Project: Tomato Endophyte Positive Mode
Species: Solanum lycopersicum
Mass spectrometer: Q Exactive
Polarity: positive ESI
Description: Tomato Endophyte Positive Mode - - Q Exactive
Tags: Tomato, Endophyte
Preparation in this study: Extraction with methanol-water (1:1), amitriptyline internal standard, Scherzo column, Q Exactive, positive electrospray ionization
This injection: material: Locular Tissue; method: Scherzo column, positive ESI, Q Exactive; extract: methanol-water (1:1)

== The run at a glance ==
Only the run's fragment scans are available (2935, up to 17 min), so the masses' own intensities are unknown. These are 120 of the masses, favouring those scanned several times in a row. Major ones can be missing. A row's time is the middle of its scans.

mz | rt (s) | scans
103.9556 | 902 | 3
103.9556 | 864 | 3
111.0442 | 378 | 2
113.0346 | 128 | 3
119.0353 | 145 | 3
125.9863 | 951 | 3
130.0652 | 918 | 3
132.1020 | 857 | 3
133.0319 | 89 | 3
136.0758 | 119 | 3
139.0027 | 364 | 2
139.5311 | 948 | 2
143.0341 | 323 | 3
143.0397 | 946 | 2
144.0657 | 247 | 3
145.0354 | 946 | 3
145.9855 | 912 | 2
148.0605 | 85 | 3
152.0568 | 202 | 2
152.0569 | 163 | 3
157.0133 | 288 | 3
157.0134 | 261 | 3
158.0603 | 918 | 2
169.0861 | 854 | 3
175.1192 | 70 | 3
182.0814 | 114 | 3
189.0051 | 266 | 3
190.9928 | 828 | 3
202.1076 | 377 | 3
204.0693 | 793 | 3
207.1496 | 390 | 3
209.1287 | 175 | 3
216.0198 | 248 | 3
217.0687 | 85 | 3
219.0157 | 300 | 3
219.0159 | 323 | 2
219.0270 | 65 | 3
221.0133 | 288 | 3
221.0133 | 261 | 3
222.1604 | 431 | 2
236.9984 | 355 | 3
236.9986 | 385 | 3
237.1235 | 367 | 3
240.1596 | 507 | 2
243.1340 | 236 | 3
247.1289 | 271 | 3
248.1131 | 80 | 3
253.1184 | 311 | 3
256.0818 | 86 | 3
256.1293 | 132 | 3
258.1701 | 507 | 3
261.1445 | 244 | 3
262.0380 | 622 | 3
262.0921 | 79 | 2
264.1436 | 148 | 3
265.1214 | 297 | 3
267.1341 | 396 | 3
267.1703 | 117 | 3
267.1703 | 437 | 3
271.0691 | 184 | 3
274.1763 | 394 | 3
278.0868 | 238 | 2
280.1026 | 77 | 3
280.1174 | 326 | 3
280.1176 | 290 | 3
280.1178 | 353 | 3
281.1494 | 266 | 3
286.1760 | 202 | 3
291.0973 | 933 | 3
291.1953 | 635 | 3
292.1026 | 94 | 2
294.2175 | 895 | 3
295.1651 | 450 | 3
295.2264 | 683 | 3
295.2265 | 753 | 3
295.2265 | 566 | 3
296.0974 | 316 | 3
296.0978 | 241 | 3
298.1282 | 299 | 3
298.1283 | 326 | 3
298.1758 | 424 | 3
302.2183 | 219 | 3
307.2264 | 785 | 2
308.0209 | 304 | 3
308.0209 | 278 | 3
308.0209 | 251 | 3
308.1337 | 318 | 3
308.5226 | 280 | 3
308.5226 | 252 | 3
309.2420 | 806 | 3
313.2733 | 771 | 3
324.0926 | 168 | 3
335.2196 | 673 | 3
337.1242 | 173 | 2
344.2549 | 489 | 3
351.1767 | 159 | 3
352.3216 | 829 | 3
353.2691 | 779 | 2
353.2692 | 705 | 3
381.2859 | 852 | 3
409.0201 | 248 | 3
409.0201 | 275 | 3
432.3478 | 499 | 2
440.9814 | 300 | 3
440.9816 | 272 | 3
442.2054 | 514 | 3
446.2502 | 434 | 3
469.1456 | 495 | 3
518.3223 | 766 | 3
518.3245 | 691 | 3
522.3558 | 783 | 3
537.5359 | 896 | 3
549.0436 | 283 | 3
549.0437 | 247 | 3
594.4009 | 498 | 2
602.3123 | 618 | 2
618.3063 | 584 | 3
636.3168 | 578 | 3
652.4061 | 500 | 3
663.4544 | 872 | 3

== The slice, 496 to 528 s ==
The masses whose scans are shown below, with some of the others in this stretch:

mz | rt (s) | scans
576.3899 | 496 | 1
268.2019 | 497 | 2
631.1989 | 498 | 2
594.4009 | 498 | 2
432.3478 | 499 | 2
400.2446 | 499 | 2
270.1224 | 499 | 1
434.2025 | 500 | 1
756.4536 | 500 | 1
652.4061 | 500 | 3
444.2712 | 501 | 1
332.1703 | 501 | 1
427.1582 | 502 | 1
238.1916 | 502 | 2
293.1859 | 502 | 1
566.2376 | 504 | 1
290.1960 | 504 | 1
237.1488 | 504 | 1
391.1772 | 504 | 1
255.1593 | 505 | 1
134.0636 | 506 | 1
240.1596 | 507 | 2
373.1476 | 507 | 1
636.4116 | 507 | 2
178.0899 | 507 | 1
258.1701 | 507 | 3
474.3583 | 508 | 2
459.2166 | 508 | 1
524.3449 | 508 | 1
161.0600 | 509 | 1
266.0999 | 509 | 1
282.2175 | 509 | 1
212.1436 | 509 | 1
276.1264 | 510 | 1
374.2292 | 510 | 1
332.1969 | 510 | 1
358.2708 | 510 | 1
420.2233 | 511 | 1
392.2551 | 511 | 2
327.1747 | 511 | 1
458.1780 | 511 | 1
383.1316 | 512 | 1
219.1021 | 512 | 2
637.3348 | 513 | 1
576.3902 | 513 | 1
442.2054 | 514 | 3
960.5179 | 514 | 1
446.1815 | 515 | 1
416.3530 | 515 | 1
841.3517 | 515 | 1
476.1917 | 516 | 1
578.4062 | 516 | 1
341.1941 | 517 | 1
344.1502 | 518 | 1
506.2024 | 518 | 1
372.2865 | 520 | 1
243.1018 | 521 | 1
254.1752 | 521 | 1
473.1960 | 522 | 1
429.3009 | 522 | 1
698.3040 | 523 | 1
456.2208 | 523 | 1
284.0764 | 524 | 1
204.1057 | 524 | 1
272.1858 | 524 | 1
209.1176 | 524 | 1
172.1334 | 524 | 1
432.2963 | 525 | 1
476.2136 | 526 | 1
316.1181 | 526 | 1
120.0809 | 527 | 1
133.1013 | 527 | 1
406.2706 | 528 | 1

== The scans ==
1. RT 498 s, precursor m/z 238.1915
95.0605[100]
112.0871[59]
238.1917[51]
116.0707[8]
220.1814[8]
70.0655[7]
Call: The ion is C13H24N3O+.
Assigned peaks:
- 238.1917 precursor
- 220.1814 C13H22N3+
- 112.0871 C5H10N3+
- 95.0605 C5H7N2+
- 70.0655 C4H8N+

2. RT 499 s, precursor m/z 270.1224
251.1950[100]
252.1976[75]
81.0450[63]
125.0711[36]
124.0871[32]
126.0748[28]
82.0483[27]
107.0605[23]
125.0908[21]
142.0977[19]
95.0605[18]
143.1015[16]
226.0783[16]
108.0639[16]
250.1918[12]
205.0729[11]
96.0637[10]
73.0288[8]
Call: Fragments with one fitting formula: 142.0977 C6H12N3O+, 125.0711 C6H9N2O+, 124.0871 C6H10N3+, 107.0605 C6H7N2+, 95.0605 C5H7N2+, 81.0450 C4H5N2+, 73.0288 C3H5O2+.

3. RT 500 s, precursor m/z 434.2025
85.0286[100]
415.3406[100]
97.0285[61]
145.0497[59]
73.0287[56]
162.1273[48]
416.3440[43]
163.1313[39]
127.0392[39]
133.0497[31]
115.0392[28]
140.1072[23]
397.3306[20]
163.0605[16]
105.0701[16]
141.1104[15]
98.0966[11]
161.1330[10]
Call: The ion is C19H32NO10+.
Assigned peaks:
- 163.0605 C6H11O5+
- 162.1273 C11H16N+
- 161.1330 C12H17+
- 145.0497 C6H9O4+
- 133.0497 C5H9O4+
- 127.0392 C6H7O3+
- 115.0392 C5H7O3+
- 105.0701 C8H9+
- 97.0285 C5H5O2+
- 85.0286 C4H5O2+
- 73.0287 C3H5O2+

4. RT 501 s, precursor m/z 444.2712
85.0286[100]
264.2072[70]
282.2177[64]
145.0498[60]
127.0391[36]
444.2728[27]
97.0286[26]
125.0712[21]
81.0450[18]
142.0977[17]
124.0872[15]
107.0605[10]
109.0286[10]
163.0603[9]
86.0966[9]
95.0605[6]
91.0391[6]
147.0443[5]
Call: C21H38N3O7+; most likely C21H37N3O7 as [M+H]+. No structure assigned.
Candidates for C21H37N3O7 [M+H]+, with the chance of each:
- CCCCCCCCC(=O)NC(COC1OC(CO)C(O)C(O)C1O)Cc1cnc[nH]1 (in silico) (15%)
- something else (85%)
Assigned peaks:
- 444.2728 precursor
- 282.2177 C15H28N3O2+
- 264.2072 C15H26N3O+
- 163.0603 C6H11O5+
- 147.0443 C9H7O2+
- 145.0498 C6H9O4+
- 142.0977 C6H12N3O+
- 127.0391 C6H7O3+
- 125.0712 C6H9N2O+
- 124.0872 C6H10N3+
- 109.0286 C6H5O2+
- 107.0605 C6H7N2+
- 97.0286 C5H5O2+
- 95.0605 C5H7N2+
- 91.0391 C3H7O3+
- 86.0966 C5H12N+
- 85.0286 C4H5O2+
- 81.0450 C4H5N2+

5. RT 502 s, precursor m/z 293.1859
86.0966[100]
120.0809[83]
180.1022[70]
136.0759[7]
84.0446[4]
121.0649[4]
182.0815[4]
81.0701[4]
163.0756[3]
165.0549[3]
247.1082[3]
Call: Tentatively COC(=O)C(Cc1ccccc1)NC(=O)C(N)CC(C)C or a related isomer (C16H24N2O3, [M+H]+). Likely class: Carboxylic acids and derivatives.
Assigned peaks:
- 180.1022 C10H14NO2+
- 136.0759 C8H10NO+
- 120.0809 C8H10N+
- 86.0966 C5H12N+
- 84.0446 C4H6NO+

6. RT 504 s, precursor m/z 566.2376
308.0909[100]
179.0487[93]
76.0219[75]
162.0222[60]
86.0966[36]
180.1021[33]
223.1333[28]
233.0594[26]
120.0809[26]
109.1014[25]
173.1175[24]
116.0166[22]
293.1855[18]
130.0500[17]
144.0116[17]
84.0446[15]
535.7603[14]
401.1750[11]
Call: Best ion formula, uncertain: C23H40N3O11S+.
Assigned peaks:
- 401.1750 C18H29N2O6S+
- 293.1855 C16H25N2O3+
- 223.1333 C13H19O3+
- 180.1021 C10H14NO2+
- 173.1175 C9H17O3+
- 162.0222 C5H8NO3S+
- 144.0116 C5H6NO2S+
- 130.0500 C5H8NO3+
- 120.0809 C8H10N+
- 116.0166 C4H6NOS+
- 109.1014 C8H13+
- 86.0966 C5H12N+
- 84.0446 C4H6NO+
- 76.0219 C2H6NS+

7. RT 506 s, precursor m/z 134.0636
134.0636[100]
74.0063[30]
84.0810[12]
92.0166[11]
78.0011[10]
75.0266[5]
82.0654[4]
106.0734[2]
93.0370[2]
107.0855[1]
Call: C5H12NOS+; most likely C5H11NOS as [M+H]+. No structure assigned.
Candidates for C5H11NOS [M+H]+, with the chance of each:
- CC(C)CC(=N)SO (in silico) (18%)
- something else (82%)
Assigned peaks:
- 134.0636 precursor
- 93.0370 C3H9OS+
- 92.0166 C2H6NOS+
- 84.0810 C5H10N+
- 82.0654 C5H8N+
- 78.0011 CH4NOS+
- 75.0266 C3H7S+
- 74.0063 C2H4NS+

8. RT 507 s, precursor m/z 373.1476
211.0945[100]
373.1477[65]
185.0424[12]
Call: C15H26NaO9+; most likely C15H26O9 as [M+Na]+. No structure assigned.
Candidates for C15H26O9 [M+Na]+, with the chance of each:
- AzAG, O=C(O)CCCCCCCC(=O)OC1OC(CO)C(O)C(O)C1O (12%)
- something else (88%)
Assigned peaks:
- 373.1477 precursor
- 211.0945 C9H16NaO4+
- 185.0424 C6H10NaO5+

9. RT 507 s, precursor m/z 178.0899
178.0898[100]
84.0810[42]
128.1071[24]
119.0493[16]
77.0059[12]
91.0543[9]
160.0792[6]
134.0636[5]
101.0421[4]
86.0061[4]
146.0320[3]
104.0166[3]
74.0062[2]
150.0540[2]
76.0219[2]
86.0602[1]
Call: Best ion formula, uncertain: C7H16NO2S+.
Assigned peaks:
- 178.0898 precursor
- 160.0792 C7H14NOS+
- 134.0636 C5H12NOS+
- 128.1071 C7H14NO+
- 104.0166 C3H6NOS+
- 101.0421 C5H9S+
- 91.0543 C7H7+
- 86.0061 C3H4NS+
- 84.0810 C5H10N+
- 77.0059 C2H5OS+
- 74.0062 C2H4NS+

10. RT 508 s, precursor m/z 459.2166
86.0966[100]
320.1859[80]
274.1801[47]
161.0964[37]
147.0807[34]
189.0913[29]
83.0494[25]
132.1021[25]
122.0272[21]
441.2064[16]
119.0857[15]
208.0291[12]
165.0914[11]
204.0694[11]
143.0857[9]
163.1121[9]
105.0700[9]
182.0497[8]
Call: Precursor loses H2O to 441.2064. Fragments with one fitting formula: 163.1121 C11H15O+, 143.0857 C11H11+, 132.1021 C6H14NO2+, 119.0857 C9H11+, 105.0700 C8H9+, 86.0966 C5H12N+, 83.0494 C5H7O+. Tentative formulas, best first: C21H35N2O7S+ 0.45.

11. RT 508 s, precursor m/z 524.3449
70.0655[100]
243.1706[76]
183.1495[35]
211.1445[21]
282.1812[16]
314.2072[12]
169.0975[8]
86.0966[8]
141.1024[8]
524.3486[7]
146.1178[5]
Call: C26H46N5O6+; most likely C26H45N5O6 as [M+H]+. No structure assigned.
Assigned peaks:
- 524.3486 precursor
- 314.2072 C15H28N3O4+
- 282.1812 C14H24N3O3+
- 243.1706 C12H23N2O3+
- 211.1445 C11H19N2O2+
- 183.1495 C10H19N2O+
- 169.0975 C8H13N2O2+
- 146.1178 C7H16NO2+
- 141.1024 C7H13N2O+
- 86.0966 C5H12N+
- 70.0655 C4H8N+

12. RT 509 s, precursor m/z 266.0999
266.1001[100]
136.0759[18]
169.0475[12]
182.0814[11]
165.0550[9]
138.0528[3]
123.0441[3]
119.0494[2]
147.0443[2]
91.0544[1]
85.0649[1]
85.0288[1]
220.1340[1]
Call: Best ion formula, uncertain: C11H17NNaO5+. Another ion of the same compound would help confirm this.
Assigned peaks:
- 266.1001 precursor
- 182.0814 C9H12NO3+
- 169.0475 C6H10NaO4+
- 165.0550 C9H9O3+
- 147.0443 C9H7O2+
- 138.0528 C5H9NNaO2+
- 136.0759 C8H10NO+
- 123.0441 C7H7O2+
- 119.0494 C8H7O+
- 91.0544 C7H7+
- 85.0649 C5H9O+

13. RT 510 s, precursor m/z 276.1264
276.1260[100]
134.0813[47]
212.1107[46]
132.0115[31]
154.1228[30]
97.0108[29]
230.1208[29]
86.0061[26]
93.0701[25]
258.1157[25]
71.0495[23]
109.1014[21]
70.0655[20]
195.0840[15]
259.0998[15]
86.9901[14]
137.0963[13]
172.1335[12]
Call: [M+H]+ of C12H21NO4S; best candidate, uncertain: 2-(7-carboxyheptyl)-1,3-thiazolidine-4-carboxylic acid, O=C(O)CCCCCCCC1NC(C(=O)O)CS1.
Candidates for C12H21NO4S [M+H]+, with the chance of each:
- 2-(7-carboxyheptyl)-1,3-thiazolidine-4-carboxylic acid, O=C(O)CCCCCCCC1NC(C(=O)O)CS1 (66%)
- something else (34%)
Assigned peaks:
- 276.1260 precursor
- 259.0998 C12H19O4S+
- 258.1157 C12H20NO3S+
- 230.1208 C11H20NO2S+
- 212.1107 C11H18NOS+
- 195.0840 C11H15OS+
- 172.1335 C9H18NO2+
- 154.1228 C9H16NO+
- 137.0963 C9H13O+
- 134.0813 C5H12NO3+
- 132.0115 C4H6NO2S+
- 109.1014 C8H13+
- 97.0108 C5H5S+
- 93.0701 C7H9+
- 86.9901 C3H3OS+
- 86.0061 C3H4NS+
- 71.0495 C4H7O+
- 70.0655 C4H8N+

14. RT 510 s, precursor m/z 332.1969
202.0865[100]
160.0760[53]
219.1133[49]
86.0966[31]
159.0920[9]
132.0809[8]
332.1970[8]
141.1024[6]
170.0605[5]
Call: Tentatively COC(=O)C(Cc1c[nH]c2ccccc12)NC(=O)C(N)CC(C)C or a related isomer (C18H25N3O3, [M+H]+).
Assigned peaks:
- 332.1970 precursor
- 219.1133 C12H15N2O2+
- 202.0865 C12H12NO2+
- 170.0605 C11H8NO+
- 160.0760 C10H10NO+
- 159.0920 C10H11N2+
- 141.1024 C7H13N2O+
- 132.0809 C9H10N+
- 86.0966 C5H12N+

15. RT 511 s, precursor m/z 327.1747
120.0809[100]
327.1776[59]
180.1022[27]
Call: Fragments with one fitting formula: 120.0809 C8H10N+. Tentative formulas, best first: C16H27N2O3S+ 0.19.

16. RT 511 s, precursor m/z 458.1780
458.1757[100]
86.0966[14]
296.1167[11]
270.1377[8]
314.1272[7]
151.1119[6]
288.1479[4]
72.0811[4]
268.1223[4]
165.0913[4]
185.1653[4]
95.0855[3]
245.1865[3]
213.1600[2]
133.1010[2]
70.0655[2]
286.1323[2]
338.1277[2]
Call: Fragments with one fitting formula: 151.1119 C10H15O+, 133.1010 C10H13+, 95.0855 C7H11+, 86.0966 C5H12N+, 72.0811 C4H10N+, 70.0655 C4H8N+.

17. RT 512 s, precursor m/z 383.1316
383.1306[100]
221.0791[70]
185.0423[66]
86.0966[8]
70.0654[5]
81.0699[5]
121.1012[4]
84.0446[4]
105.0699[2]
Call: Precursor loses C6H10O5 to 221.0791. Fragments with one fitting formula: 121.1012 C9H13+, 86.0966 C5H12N+, 81.0699 C6H9+, 70.0654 C4H8N+.

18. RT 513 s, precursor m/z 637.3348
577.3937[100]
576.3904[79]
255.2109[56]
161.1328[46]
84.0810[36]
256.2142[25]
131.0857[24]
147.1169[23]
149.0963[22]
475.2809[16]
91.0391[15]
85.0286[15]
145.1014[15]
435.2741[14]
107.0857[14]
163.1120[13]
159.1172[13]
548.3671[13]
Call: Precursor loses C6H10O5 to 475.2809. Fragments with one fitting formula: 163.1120 C11H15O+, 161.1328 C12H17+, 159.1172 C12H15+, 149.0963 C10H13O+, 147.1169 C11H15+, 145.1014 C11H13+, 131.0857 C10H11+, 107.0857 C8H11+, 91.0391 C3H7O3+, 85.0286 C4H5O2+, 84.0810 C5H10N+.

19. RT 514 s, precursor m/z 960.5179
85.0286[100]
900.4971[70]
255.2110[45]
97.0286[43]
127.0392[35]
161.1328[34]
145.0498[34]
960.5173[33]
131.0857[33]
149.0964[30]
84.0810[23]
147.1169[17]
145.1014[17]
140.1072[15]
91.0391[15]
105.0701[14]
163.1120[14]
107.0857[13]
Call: C47H78NO19+; most likely C47H77NO19 as [M+H]+. No structure assigned. Likely class: Steroids and steroid derivatives.
Candidates for C47H77NO19 [M+H]+, with the chance of each:
- CC(=O)OC1CC(C)CNC12OC1CC3C4CCC5CC(OC6OC(CO)C(OC7OC(CO)C(O)C(O)C7OC7OC(CO)C(O)C(O)C7O)C(O)C6O)CCC5(C)C4CCC3(C)C1C2C (in silico) (12%)
- CC(=O)OC1CC(C)CNC12OC1CC3C4CCC5CC(OC6OC(CO)C(O)C(OC7OC(CO)C(O)C(O)C7O)C6OC6OC(CO)C(O)C(O)C6O)CCC5(C)C4CCC3(C)C1C2C (in silico) (4%)
- something else (84%)
Assigned peaks:
- 960.5173 precursor
- 900.4971 C45H74NO17+
- 255.2110 C19H27+
- 163.1120 C11H15O+
- 161.1328 C12H17+
- 149.0964 C10H13O+
- 147.1169 C11H15+
- 145.1014 C11H13+
- 145.0498 C6H9O4+
- 140.1072 C8H14NO+
- 131.0857 C10H11+
- 127.0392 C6H7O3+
- 107.0857 C8H11+
- 105.0701 C8H9+
- 97.0286 C5H5O2+
- 91.0391 C3H7O3+
- 85.0286 C4H5O2+
- 84.0810 C5H10N+

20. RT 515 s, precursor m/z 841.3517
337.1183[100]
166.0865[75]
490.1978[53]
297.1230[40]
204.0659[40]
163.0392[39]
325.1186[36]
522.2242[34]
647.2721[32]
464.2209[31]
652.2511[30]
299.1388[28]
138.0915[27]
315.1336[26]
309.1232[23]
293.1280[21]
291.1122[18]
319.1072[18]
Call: Tentatively COC(=O)C1C(=O)c2c([nH]c(Cc3[nH]c(C=O)c(C)c3CCOC3OC(CO)C(O)C(O)C3O)c2C)C1c1[nH]c(CC2NC(=O)C(C(O)CO)=C2C)c(C)c1CCC(=O)O or a related isomer (C41H52N4O15, [M+H]+).
Assigned peaks:
- 652.2511 C33H38N3O11+
- 522.2242 C28H32N3O7+
- 490.1978 C27H28N3O6+
- 337.1183 C19H17N2O4+
- 325.1186 C18H17N2O4+
- 319.1072 C19H15N2O3+
- 315.1336 C17H19N2O4+
- 309.1232 C18H17N2O3+
- 299.1388 C17H19N2O3+
- 297.1230 C17H17N2O3+
- 293.1280 C18H17N2O2+
- 291.1122 C18H15N2O2+
- 204.0659 C11H10NO3+
- 166.0865 C9H12NO2+
- 163.0392 C9H7O3+
- 138.0915 C8H12NO+

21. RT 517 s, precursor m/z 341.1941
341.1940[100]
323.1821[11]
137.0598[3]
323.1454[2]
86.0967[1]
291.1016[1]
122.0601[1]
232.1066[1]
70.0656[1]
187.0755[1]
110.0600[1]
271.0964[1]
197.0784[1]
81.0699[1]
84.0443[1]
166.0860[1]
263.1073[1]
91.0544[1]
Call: Fragments with one fitting formula: 122.0601 C7H8NO+, 110.0600 C6H8NO+, 91.0544 C7H7+, 86.0967 C5H12N+, 84.0443 C4H6NO+, 81.0699 C6H9+, 70.0656 C4H8N+.

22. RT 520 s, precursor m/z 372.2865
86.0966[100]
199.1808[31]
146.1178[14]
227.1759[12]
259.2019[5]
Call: C19H38N3O4+; most likely C19H37N3O4 as [M+H]+. No structure assigned.
Assigned peaks:
- 259.2019 C13H27N2O3+
- 227.1759 C12H23N2O2+
- 199.1808 C11H23N2O+
- 146.1178 C7H16NO2+
- 86.0966 C5H12N+

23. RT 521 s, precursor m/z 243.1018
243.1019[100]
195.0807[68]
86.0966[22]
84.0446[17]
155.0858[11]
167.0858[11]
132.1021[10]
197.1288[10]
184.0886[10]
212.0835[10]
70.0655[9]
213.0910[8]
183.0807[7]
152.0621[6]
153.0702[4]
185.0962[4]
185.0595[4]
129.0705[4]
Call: Precursor loses CH2O to 213.0910. Fragments with one fitting formula: 155.0858 C12H11+, 132.1021 C6H14NO2+, 129.0705 C10H9+, 86.0966 C5H12N+, 84.0446 C4H6NO+, 70.0655 C4H8N+.

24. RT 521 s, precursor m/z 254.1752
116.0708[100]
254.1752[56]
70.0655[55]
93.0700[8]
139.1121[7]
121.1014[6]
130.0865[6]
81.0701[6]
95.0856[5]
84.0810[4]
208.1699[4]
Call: Level 3: related to the [M+H-H2O]+ ion of 3-hydroxylauroyl proline, CCCCCCCCCC(O)CC(=O)N1CCCC1C(=O)O, with -C3H6 (-42.0470 Da). (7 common, 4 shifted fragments) That gives C14H24NO3+. Treat the relationship as a lead only.
Assigned peaks:
- 254.1752 precursor
- 208.1699 C13H22NO+
- 139.1121 C9H15O+
- 121.1014 C9H13+
- 116.0708 C5H10NO2+
- 95.0856 C7H11+
- 93.0700 C7H9+
- 81.0701 C6H9+
- 70.0655 C4H8N+

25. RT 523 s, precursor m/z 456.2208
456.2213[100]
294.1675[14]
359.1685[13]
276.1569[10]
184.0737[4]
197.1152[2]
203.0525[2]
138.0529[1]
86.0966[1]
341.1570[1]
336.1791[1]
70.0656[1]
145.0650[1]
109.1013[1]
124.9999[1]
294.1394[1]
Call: C20H35NNaO9+; most likely C20H35NO9 as [M+Na]+. No structure assigned. Likely class: Fatty Acyls.
Assigned peaks:
- 456.2213 precursor
- 359.1685 C15H28NaO8+
- 341.1570 C15H26NaO7+
- 336.1791 C16H27NNaO5+
- 294.1675 C14H25NNaO4+
- 276.1569 C14H23NNaO3+
- 203.0525 C6H12NaO6+
- 197.1152 C9H18NaO3+
- 145.0650 C10H9O+
- 138.0529 C5H9NNaO2+
- 109.1013 C8H13+
- 86.0966 C5H12N+
- 70.0656 C4H8N+

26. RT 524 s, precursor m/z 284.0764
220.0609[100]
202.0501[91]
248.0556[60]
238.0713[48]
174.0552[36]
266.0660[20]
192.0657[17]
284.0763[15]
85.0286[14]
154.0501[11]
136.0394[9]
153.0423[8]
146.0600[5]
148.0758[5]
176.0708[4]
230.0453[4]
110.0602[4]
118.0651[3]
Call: C12H14NO7+; most likely C12H13NO7 as [M+H]+. No structure assigned.
Candidates for C12H13NO7 [M+H]+, with the chance of each:
- O=C(O)CCC(Nc1cc(C(=O)O)ccc1O)C(=O)O (21%)
- O=C(O)CCC(Nc1c(O)cccc1C(=O)O)C(=O)O (4%)
- something else (75%)
Assigned peaks:
- 284.0763 precursor
- 266.0660 C12H12NO6+
- 248.0556 C12H10NO5+
- 238.0713 C11H12NO5+
- 220.0609 C11H10NO4+
- 202.0501 C11H8NO3+
- 192.0657 C10H10NO3+
- 174.0552 C10H8NO2+
- 154.0501 C7H8NO3+
- 148.0758 C9H10NO+
- 146.0600 C9H8NO+
- 136.0394 C7H6NO2+
- 85.0286 C4H5O2+

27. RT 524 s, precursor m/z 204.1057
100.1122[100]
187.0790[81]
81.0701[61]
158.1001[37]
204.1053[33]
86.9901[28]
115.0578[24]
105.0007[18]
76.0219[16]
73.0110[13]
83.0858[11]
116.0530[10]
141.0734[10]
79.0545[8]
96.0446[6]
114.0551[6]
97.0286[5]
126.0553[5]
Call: C9H18NO2S+; most likely C9H17NO2S as [M+H]+. No structure assigned. Likely class: Carboxylic acids and derivatives.
Candidates for C9H17NO2S [M+H]+, with the chance of each:
- 2-pentyl-1,3-thiazolidine-4-carboxylic acid, CCCCCC1NC(C(=O)O)CS1 (27%)
- 2-pentan-2-yl-1,3-thiazolidine-4-carboxylic acid, CCCC(C)C1NC(C(=O)O)CS1 (12%)
- CC(C)CCC1NC(C(=O)O)CS1 (in silico) (4%)
- CCC(C)CC1NC(C(=O)O)CS1 (in silico) (3%)
- something else (54%)
Assigned peaks:
- 204.1053 precursor
- 187.0790 C9H15O2S+
- 158.1001 C8H16NS+
- 141.0734 C8H13S+
- 126.0553 C6H8NO2+
- 116.0530 C5H10NS+
- 115.0578 C6H11S+
- 114.0551 C5H8NO2+
- 105.0007 C3H5O2S+
- 100.1122 C6H14N+
- 97.0286 C5H5O2+
- 96.0446 C5H6NO+
- 86.9901 C3H3OS+
- 83.0858 C6H11+
- 81.0701 C6H9+
- 79.0545 C6H7+
- 76.0219 C2H6NS+
- 73.0110 C3H5S+

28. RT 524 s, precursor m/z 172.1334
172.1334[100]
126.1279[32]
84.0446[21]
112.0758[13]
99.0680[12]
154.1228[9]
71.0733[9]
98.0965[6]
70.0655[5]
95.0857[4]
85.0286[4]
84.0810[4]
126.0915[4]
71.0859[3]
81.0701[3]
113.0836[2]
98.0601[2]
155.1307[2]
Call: C9H18NO2+; most likely C9H17NO2 as [M+H]+. No structure assigned.
Assigned peaks:
- 172.1334 precursor
- 154.1228 C9H16NO+
- 126.1279 C8H16N+
- 126.0915 C7H12NO+
- 112.0758 C6H10NO+
- 98.0965 C6H12N+
- 98.0601 C5H8NO+
- 95.0857 C7H11+
- 85.0286 C4H5O2+
- 84.0810 C5H10N+
- 84.0446 C4H6NO+
- 81.0701 C6H9+
- 71.0859 C5H11+
- 70.0655 C4H8N+

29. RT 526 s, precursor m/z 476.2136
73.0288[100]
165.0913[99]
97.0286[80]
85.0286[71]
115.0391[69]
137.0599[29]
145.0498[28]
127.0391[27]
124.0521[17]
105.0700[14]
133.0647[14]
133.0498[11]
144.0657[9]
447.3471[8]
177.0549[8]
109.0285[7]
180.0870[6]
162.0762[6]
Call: C21H34NO11+; most likely C21H30O11 as [M+NH4]+. No structure assigned.
Candidates for C21H30O11 [M+NH4]+, with the chance of each:
- Gein, C=CCc1ccc(OC2OC(COC3OCC(O)C(O)C3O)C(O)C(O)C2O)c(OC)c1 (44%)
- something else (56%)
Assigned peaks:
- 180.0870 C6H14NO5+
- 177.0549 C10H9O3+
- 165.0913 C10H13O2+
- 162.0762 C6H12NO4+
- 145.0498 C6H9O4+
- 137.0599 C8H9O2+
- 133.0647 C9H9O+
- 133.0498 C5H9O4+
- 127.0391 C6H7O3+
- 124.0521 C7H8O2+•
- 115.0391 C5H7O3+
- 109.0285 C6H5O2+
- 105.0700 C8H9+
- 97.0286 C5H5O2+
- 85.0286 C4H5O2+
- 73.0288 C3H5O2+

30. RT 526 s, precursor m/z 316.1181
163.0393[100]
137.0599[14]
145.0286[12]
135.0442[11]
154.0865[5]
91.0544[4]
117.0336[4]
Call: The ion is C17H18NO5+.
Assigned peaks:
- 163.0393 C9H7O3+
- 154.0865 C8H12NO2+
- 145.0286 C9H5O2+
- 137.0599 C8H9O2+
- 135.0442 C8H7O2+
- 117.0336 C8H5O+
- 91.0544 C7H7+

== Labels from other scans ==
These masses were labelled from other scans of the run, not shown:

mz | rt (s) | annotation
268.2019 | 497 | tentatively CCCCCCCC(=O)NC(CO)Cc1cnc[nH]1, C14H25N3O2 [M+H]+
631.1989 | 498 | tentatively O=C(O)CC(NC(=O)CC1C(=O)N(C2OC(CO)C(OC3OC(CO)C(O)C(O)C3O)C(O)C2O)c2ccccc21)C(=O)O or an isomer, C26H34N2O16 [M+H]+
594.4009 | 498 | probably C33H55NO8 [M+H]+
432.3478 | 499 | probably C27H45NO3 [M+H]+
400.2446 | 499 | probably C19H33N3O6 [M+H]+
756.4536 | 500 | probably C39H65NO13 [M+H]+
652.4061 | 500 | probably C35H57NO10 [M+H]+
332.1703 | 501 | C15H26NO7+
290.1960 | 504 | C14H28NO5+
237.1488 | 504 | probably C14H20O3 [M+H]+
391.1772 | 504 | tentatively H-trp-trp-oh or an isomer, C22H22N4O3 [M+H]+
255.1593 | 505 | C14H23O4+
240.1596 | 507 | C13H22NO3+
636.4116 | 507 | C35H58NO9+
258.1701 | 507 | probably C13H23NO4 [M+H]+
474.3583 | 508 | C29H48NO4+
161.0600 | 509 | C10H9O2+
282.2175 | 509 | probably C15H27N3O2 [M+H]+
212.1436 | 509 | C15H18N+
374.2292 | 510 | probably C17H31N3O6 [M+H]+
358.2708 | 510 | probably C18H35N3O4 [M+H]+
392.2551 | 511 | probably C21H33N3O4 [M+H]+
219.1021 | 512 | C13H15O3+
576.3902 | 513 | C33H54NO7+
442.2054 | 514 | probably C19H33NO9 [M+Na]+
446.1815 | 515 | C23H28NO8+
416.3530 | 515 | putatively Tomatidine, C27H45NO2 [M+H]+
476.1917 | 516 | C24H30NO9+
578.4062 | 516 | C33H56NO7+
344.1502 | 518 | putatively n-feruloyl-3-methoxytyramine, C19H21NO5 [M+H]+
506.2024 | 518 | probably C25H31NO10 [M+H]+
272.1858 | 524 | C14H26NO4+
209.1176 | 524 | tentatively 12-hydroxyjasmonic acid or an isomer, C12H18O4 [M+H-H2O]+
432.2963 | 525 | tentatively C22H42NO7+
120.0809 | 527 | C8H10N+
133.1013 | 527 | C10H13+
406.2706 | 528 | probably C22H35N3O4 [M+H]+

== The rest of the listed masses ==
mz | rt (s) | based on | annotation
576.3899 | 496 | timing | probably [M+H-H2O]+ of the molecule that gives 594.4009 (C33H55NO8)
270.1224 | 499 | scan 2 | not assigned
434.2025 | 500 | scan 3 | C19H32NO10+
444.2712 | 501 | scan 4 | probably C21H37N3O7 [M+H]+
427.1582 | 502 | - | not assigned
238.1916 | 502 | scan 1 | C13H24N3O+
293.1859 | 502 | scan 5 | tentatively COC(=O)C(Cc1ccccc1)NC(=O)C(N)CC(C)C or an isomer, C16H24N2O3 [M+H]+
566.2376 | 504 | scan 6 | tentatively C23H40N3O11S+
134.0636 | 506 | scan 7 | probably C5H11NOS [M+H]+
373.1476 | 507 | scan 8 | probably C15H26O9 [M+Na]+
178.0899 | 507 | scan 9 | tentatively C7H16NO2S+
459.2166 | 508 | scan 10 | not assigned
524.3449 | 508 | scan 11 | probably C26H45N5O6 [M+H]+
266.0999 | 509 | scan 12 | tentatively C11H17NNaO5+
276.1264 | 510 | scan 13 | tentatively 2-(7-carboxyheptyl)-1,3-thiazolidine-4-carboxylic acid, C12H21NO4S [M+H]+
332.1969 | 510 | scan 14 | tentatively COC(=O)C(Cc1c[nH]c2ccccc12)NC(=O)C(N)CC(C)C or an isomer, C18H25N3O3 [M+H]+
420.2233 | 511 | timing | probably [M+H]+ of the molecule that gives 442.2054 (C19H33NO9)
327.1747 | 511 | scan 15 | not assigned
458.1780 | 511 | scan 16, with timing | probably [M+K]+ of the molecule that gives 442.2054 (C19H33NO9)
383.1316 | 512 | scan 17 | not assigned
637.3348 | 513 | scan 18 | not assigned
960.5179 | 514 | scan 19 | probably C47H77NO19 [M+H]+
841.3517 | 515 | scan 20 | tentatively COC(=O)C1C(=O)c2c([nH]c(Cc3[nH]c(C=O)c(C)c3CCOC3OC(CO)C(O)C(O)C3O)c2C)C1c1[nH]c(CC2NC(=O)C(C(O)CO)=C2C)c(C)c1CCC(=O)O or an isomer, C41H52N4O15 [M+H]+
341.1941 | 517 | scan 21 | not assigned
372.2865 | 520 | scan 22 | probably C19H37N3O4 [M+H]+
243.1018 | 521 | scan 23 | not assigned
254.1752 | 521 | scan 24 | C14H24NO3+
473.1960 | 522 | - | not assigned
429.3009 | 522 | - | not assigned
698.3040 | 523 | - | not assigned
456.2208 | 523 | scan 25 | probably C20H35NO9 [M+Na]+
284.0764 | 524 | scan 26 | probably C12H13NO7 [M+H]+
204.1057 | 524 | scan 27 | probably C9H17NO2S [M+H]+
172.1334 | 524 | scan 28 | probably C9H17NO2 [M+H]+
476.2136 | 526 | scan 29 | probably C21H30O11 [M+NH4]+
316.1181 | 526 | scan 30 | C17H18NO5+

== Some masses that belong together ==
- At 498 s, 2 masses probably come from one molecule, C33H55NO8: 594.4009 [M+H]+ and 576.3899 [M+H-H2O]+.
- At 514 s, 3 masses probably come from one molecule, C19H33NO9: 442.2054 [M+Na]+, 420.2233 [M+H]+ and 458.1780 [M+K]+.